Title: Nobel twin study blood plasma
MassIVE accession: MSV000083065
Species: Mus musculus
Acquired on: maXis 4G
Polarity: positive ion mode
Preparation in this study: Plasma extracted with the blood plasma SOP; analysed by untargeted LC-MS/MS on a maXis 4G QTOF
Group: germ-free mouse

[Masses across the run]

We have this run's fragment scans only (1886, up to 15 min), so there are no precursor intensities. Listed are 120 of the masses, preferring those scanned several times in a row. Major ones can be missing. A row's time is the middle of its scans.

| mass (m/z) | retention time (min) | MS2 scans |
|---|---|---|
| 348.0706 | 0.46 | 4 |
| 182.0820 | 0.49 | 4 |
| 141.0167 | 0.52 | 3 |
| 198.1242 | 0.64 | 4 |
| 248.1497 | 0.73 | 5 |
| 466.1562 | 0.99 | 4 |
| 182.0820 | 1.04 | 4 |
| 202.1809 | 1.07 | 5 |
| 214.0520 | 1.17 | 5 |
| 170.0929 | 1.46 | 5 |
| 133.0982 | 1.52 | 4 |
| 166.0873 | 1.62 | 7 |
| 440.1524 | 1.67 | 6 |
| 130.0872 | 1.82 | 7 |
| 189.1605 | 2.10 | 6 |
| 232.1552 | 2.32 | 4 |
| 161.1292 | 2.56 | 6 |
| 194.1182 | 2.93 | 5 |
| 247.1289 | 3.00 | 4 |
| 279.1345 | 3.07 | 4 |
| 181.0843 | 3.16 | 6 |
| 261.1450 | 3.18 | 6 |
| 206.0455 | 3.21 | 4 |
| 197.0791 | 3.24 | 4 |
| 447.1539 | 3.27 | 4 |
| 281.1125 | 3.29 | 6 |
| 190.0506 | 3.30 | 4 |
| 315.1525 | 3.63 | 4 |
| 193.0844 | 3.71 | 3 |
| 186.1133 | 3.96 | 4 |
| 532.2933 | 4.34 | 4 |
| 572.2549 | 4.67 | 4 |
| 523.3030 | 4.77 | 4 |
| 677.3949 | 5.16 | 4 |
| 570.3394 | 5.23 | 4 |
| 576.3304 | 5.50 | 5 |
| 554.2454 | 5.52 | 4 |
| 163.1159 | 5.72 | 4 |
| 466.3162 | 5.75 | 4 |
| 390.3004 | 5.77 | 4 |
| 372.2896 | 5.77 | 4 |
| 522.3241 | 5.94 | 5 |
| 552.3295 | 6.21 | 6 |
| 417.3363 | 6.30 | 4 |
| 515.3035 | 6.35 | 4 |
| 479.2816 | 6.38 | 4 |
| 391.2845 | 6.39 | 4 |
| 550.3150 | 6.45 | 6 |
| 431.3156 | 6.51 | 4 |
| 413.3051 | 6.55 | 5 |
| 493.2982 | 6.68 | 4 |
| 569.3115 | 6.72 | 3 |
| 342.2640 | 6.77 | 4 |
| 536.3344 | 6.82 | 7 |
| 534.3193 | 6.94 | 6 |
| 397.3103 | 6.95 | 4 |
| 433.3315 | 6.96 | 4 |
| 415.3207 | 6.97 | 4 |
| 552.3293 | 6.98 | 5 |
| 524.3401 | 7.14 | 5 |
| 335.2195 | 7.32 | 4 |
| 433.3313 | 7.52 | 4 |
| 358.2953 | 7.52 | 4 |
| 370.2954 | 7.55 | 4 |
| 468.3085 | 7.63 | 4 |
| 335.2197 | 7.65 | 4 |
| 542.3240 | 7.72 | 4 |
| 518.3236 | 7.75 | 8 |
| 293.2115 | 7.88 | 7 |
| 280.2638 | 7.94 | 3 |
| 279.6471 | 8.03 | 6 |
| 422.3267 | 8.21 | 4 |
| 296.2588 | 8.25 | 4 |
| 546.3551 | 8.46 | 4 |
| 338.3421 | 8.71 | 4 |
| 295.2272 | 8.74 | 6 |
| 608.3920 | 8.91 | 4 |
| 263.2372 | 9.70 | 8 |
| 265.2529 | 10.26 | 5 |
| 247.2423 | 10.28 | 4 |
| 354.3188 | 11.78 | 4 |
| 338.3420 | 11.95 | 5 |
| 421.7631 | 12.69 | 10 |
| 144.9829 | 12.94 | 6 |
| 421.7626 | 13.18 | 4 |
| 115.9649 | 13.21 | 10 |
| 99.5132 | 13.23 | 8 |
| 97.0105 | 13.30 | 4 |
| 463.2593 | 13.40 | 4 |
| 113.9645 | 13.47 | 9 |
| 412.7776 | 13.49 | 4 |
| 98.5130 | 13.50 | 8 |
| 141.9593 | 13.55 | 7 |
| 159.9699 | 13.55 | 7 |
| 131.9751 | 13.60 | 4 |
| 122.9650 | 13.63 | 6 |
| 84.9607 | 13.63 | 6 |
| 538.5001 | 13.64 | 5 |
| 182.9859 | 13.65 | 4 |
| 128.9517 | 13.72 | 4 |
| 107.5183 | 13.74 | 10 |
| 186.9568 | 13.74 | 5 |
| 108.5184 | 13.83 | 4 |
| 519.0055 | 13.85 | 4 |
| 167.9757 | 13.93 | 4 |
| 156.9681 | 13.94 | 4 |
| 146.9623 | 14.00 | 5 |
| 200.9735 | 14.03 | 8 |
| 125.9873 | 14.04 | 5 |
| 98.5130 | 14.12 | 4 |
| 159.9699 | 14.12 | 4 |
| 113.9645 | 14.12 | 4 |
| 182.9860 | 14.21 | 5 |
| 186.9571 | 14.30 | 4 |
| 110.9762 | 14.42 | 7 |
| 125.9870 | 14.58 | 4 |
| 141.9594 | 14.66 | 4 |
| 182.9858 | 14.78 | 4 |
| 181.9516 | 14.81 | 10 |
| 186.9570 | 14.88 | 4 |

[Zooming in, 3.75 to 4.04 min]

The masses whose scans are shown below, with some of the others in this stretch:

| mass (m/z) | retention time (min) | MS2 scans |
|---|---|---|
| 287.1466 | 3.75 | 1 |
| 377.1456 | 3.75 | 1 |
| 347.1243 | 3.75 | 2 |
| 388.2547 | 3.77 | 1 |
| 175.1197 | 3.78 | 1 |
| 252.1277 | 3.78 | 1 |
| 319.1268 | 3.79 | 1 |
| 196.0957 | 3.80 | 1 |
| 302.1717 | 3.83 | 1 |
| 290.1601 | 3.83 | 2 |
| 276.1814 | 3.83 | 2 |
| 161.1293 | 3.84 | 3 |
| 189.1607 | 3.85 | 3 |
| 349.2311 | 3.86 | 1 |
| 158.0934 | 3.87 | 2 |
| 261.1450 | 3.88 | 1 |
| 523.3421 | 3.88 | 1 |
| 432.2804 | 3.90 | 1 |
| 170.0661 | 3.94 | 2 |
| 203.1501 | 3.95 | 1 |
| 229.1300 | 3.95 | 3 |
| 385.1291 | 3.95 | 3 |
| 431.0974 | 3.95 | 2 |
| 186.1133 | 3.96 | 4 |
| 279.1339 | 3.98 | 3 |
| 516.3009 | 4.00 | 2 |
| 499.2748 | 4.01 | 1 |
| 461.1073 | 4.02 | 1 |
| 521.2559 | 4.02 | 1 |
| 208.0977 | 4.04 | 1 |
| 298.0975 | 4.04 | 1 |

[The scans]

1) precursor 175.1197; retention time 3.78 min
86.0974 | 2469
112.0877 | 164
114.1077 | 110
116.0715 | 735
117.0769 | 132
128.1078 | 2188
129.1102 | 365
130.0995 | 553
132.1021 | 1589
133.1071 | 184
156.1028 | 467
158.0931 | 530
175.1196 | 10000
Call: Precursor loses NH3 to 158.0931, CH3NO to 130.0995. Small ions: 158.0931 C6H12N3O2+, 128.1078 C7H14NO+, 116.0715 C5H10NO2+, 86.0974 C5H12N+. Often a marker: 86.0974 (leucine or isoleucine immonium); isomers are possible. No formula scored well. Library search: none.

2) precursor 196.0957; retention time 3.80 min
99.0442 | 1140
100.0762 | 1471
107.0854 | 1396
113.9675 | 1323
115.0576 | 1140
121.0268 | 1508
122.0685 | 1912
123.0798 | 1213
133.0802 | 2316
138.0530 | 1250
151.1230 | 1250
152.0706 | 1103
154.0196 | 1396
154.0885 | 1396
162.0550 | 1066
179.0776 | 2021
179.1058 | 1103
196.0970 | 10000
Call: Small ions: 107.0854 C8H11+. No formula scored well. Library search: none.

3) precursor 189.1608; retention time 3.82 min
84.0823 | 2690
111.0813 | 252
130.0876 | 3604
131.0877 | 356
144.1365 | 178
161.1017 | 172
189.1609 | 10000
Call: Precursor loses C3H9N to 130.0876. Small ions: 130.0876 C6H12NO2+. No formula scored well. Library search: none.

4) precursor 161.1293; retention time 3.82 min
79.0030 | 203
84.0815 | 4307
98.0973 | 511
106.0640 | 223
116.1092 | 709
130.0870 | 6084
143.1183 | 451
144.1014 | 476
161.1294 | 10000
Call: Fragments: 130.0870 C6H12NO2+, 84.0815 C5H10N+. [M+H]+, C7H16N2O2, CNCCCCC(N)C(=O)O, N-Methyllysine [level 2]. Belongs to Carboxylic acids and derivatives.

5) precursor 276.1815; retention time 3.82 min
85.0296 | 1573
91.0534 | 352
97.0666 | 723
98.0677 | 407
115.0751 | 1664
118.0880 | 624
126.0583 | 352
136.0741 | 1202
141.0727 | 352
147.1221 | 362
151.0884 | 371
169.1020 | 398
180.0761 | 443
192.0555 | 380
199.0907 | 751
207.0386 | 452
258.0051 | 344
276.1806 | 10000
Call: Small ions: 85.0296 C4H5O2+. Formula candidates: C13H26NO5+ 0.16. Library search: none.

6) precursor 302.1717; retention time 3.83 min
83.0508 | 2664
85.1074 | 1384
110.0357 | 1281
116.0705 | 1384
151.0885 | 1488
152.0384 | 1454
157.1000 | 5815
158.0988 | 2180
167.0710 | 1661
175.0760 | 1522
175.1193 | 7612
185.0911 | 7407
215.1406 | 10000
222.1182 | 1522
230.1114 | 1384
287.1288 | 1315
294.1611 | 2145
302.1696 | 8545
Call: Small ions: 116.0705 C5H10NO2+. No formula scored well. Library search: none.

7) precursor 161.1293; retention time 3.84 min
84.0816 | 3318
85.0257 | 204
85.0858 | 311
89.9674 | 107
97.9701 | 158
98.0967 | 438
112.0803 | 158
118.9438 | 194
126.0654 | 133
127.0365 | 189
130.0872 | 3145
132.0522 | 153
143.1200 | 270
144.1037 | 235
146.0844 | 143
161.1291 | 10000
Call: Precursor loses CH5N to 130.0872. Small ions: 130.0872 C6H12NO2+, 98.0967 C6H12N+, 84.0816 C5H10N+. Often a marker: 84.0816 (lysine or pipecolate immonium); isomers are possible. Formula candidates: C7H17N2O2+ 0.66. Top candidate: [M+H]+ of C7H16N2O2. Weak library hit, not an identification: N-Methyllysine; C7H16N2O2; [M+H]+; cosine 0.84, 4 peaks.

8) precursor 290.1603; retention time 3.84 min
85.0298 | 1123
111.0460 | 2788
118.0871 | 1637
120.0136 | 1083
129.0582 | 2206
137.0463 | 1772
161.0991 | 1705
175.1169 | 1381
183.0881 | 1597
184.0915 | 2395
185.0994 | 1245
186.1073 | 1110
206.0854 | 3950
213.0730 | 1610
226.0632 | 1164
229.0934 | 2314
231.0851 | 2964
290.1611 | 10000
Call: Composition C13H24NO6+; not identified further. This scan alone may not settle the call.

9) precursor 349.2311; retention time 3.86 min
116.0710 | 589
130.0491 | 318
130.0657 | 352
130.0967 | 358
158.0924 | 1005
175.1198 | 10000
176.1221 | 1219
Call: Assigned product ions: 175.1198 C6H15N4O2+, 116.0710 C5H10NO2+. Composition C12H29N8O4+; not identified further. (p = 0.99) Likely class: Carboxylic acids and derivatives.

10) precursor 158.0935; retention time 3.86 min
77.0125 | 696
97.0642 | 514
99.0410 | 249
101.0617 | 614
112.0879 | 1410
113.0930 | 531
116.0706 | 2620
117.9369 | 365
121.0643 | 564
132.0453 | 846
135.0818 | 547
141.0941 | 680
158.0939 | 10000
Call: Precursor loses CH2O2 to 112.0879. Small ions: 116.0706 C5H10NO2+. No formula scored well. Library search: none.

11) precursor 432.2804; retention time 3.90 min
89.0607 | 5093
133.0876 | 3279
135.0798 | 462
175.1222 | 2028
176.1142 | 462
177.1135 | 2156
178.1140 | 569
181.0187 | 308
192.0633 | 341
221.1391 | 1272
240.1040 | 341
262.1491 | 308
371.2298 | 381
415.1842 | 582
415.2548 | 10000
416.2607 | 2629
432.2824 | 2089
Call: Composition C18H42NO10+; not identified further. (p = 1.00) Likely class: Organooxygen compounds.

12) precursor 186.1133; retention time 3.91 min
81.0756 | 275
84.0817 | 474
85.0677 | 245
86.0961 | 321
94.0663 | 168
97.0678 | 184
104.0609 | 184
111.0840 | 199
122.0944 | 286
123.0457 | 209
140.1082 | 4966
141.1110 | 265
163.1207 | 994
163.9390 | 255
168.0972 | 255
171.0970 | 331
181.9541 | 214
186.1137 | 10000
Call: Precursor loses CH2O2 to 140.1082. Fragment formulas: 140.1082 C8H14NO+, 123.0457 C7H7O2+, 86.0961 C5H12N+, 84.0817 C5H10N+. C9H16NO3+; most likely C9H15NO3 as [M+H]+. No structure assigned. (p = 0.77) Likely class: Carboxylic acids and derivatives.

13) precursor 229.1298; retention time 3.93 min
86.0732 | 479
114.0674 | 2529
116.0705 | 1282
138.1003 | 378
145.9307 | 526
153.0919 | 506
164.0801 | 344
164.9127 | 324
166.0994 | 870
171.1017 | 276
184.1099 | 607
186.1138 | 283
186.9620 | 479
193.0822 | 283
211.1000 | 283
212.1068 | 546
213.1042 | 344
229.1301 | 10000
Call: Composition C9H17N4O3+; not identified further. (p = 0.91). Likely class: Carboxylic acids and derivatives.
Ranked candidates for C9H16N4O3 [M+H]+:
CC1NC(=NCCCC(N)C(=O)O)N=C1O 38%
not listed 62%

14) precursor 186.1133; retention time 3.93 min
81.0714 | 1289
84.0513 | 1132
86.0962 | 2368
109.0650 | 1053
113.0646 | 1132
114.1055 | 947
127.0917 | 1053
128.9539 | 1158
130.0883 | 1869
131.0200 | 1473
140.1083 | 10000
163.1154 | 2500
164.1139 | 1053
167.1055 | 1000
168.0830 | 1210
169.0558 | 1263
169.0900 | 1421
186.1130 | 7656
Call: Precursor loses CH2O2 to 140.1083. Fragments: 140.1083 C8H14NO+, 109.0650 C7H9O+, 86.0962 C5H12N+. Ion formula probably C9H16NO3+.

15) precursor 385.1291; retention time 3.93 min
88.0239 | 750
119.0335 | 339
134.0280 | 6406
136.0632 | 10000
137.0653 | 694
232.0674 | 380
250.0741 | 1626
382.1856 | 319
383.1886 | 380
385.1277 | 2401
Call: Characteristic ions: 136.0632 protonated adenine. Level 3: C14H20N6O5S | [M+H]+ | S-adenosylhomocysteine or isomer | Nc1ncnc2c1ncn2C1OC(CSCCC(N)C(=O)O)C(O)C1O

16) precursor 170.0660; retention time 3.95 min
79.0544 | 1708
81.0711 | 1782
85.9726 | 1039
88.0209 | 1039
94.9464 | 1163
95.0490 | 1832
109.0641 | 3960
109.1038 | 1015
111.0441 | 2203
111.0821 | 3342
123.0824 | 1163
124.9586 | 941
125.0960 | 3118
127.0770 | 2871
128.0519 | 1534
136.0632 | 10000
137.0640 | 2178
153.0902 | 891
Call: Small ions: 81.0711 C6H9+. No formula scored well. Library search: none.

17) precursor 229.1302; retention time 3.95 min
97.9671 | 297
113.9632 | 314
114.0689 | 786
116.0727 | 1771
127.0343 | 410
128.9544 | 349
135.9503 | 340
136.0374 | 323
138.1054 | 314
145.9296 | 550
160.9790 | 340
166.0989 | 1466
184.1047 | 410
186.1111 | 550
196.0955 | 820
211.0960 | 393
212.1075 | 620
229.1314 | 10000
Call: Ion formula probably C9H17N4O3+.

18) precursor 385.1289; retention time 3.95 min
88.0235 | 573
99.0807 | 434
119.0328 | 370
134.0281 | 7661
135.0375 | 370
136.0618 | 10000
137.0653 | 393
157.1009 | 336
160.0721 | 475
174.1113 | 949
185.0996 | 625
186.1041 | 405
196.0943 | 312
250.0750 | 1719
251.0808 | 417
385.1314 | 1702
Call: [M+H]+ of C14H20N6O5S. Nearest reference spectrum S-adenosylhomocysteine, Nc1ncnc2c1ncn2C1OC(CSCCC(N)C(=O)O)C(O)C1O; the fit is partial, so an isomer is as likely. Belongs to Nucleosides, nucleotides, and analogues > 5-deoxyribonucleosides.

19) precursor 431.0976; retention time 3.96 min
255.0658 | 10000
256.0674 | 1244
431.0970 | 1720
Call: Precursor loses C6H8O6 to 255.0658. [M+H]+ of C21H18O10; a weak lead is daidzein-7-o-glucuronide, O=C(O)C1OC(Oc2ccc3c(=O)c(-c4ccc(O)cc4)coc3c2)C(O)C(O)C1O or something close to it. (p = 0.51). Likely class: Isoflavonoids.
Ranked candidates for C21H18O10 [M+H]+:
daidzein-7-o-glucuronide, O=C(O)C1OC(Oc2ccc3c(=O)c(-c4ccc(O)cc4)coc3c2)C(O)C(O)C1O 45%
Daidzein 4'-O-glucuronide, O=C(O)C1OC(Oc2ccc(-c3coc4cc(O)ccc4c3=O)cc2)C(O)C(O)C1O 6%
not listed 49%

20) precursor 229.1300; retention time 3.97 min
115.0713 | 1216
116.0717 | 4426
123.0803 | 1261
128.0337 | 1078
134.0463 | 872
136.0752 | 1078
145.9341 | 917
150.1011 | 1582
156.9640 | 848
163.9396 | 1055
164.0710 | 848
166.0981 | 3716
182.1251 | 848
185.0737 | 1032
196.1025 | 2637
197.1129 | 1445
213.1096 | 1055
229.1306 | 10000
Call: Ion formula probably C9H17N4O3+. This scan alone may not settle the call.

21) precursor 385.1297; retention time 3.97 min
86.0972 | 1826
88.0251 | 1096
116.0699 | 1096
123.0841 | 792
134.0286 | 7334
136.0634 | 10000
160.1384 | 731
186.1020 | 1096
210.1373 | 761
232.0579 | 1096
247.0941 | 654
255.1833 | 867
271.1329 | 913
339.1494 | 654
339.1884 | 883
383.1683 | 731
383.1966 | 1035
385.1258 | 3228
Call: Tentatively S-adenosylhomocysteine, Nc1ncnc2c1ncn2C1OC(CSCCC(N)C(=O)O)C(O)C1O (C14H20N6O5S, [M+H]+). (p = 0.56). Likely class: 5'-deoxyribonucleosides.
Ranked candidates for C14H20N6O5S [M+H]+:
S-adenosylhomocysteine, Nc1ncnc2c1ncn2C1OC(CSCCC(N)C(=O)O)C(O)C1O 56%
Nc1ncnc2c1ncn2C1OC(C(S)CCC(N)C(=O)O)C(O)C1O 4%
not listed 40%

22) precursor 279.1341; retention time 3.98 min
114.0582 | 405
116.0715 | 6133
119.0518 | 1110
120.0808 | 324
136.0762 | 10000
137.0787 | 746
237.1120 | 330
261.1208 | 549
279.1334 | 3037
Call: [M+H]+ of C14H18N2O4; a weak lead is tyrosyl-proline, NC(Cc1ccc(O)cc1)C(=O)N1CCCC1C(=O)O or something close to it. (p = 0.69). Likely class: Carboxylic acids and derivatives. This scan alone may not settle the call.
Ranked candidates for C14H18N2O4 [M+H]+:
tyrosyl-proline, NC(Cc1ccc(O)cc1)C(=O)N1CCCC1C(=O)O 36%
not listed 64%

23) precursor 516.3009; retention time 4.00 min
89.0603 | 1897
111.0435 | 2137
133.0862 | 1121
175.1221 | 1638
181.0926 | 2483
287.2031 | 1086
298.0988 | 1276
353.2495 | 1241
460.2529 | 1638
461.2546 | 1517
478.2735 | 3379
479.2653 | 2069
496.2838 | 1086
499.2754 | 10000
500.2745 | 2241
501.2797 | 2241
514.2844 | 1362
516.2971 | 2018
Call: Precursor loses NH3 to 499.2754. Ion formula probably C26H46NO7S+. This scan alone may not settle the call. (p = 0.85).
Ranked candidates for C26H45NO7S [M+H]+:
taurohyocholic acid, CC(CCC(=O)NCCS(=O)(=O)O)C1CCC2C3C(O)C(O)C4CC(O)CCC4(C)C3CCC12C 15%
CC(CCC(=O)NCCS(=O)(=O)O)C1CCC2C3(O)CCC4CC(O)CCC4(C)C3CC(O)C12C 9%
CC(CCC(=O)NCCS(=O)(=O)O)C1CCC2C3C(O)CC4CC(O)CCC4(C)C3(O)CCC12C 3%
not listed 73%

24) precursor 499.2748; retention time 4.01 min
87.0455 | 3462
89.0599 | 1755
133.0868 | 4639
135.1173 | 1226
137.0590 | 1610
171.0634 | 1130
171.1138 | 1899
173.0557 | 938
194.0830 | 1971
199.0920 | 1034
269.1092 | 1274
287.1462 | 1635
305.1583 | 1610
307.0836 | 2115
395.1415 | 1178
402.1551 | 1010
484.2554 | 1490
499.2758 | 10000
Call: Ion formula probably C22H43O12+. This scan alone may not settle the call.

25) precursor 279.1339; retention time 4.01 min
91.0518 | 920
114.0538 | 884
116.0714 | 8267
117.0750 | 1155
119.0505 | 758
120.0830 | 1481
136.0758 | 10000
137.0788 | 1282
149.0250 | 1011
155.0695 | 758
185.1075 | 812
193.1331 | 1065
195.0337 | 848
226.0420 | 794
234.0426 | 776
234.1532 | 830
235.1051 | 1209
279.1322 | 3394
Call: Likely tyrosyl-proline, NC(Cc1ccc(O)cc1)C(=O)N1CCCC1C(=O)O or a close isomer (C14H18N2O4, [M+H]+). (p = 0.74).
Ranked candidates for C14H18N2O4 [M+H]+:
tyrosyl-proline, NC(Cc1ccc(O)cc1)C(=O)N1CCCC1C(=O)O 45%
not listed 55%

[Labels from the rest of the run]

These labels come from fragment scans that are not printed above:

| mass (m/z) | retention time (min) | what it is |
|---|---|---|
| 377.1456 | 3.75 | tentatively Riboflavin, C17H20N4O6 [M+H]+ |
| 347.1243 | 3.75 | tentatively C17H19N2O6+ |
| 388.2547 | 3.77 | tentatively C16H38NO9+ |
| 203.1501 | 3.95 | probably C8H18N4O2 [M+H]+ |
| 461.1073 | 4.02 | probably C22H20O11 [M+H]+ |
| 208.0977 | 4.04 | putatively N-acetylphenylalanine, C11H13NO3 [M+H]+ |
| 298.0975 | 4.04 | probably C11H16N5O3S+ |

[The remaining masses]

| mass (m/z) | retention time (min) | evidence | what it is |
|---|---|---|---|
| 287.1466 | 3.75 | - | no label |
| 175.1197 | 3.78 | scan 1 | no label |
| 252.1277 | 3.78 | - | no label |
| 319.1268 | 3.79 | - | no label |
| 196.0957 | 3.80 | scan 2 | no label |
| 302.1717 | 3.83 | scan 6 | no label |
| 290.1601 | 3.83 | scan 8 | probably C13H24NO6+ |
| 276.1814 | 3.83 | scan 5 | no label |
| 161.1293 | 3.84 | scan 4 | putatively N-Methyllysine, C7H16N2O2 [M+H]+ |
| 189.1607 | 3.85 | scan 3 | no label |
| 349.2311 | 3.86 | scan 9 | C12H29N8O4+ |
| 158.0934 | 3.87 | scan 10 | no label |
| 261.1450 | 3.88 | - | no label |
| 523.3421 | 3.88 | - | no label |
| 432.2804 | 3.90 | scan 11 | C18H42NO10+ |
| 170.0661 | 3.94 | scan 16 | no label |
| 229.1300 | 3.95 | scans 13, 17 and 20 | C9H17N4O3+ |
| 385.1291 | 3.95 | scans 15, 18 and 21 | tentatively S-adenosylhomocysteine or an isomer, C14H20N6O5S [M+H]+ |
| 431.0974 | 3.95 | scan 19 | tentatively daidzein-7-o-glucuronide or an isomer, C21H18O10 [M+H]+ |
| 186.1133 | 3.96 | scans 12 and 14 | probably C9H15NO3 [M+H]+ |
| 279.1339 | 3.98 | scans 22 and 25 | likely tyrosyl-proline or an isomer, C14H18N2O4 [M+H]+ |
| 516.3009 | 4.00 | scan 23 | tentatively C26H46NO7S+, in a PEG-type series, so probably a contaminant |
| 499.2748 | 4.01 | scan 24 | tentatively C22H43O12+, in a PEG-type series, so probably a contaminant |
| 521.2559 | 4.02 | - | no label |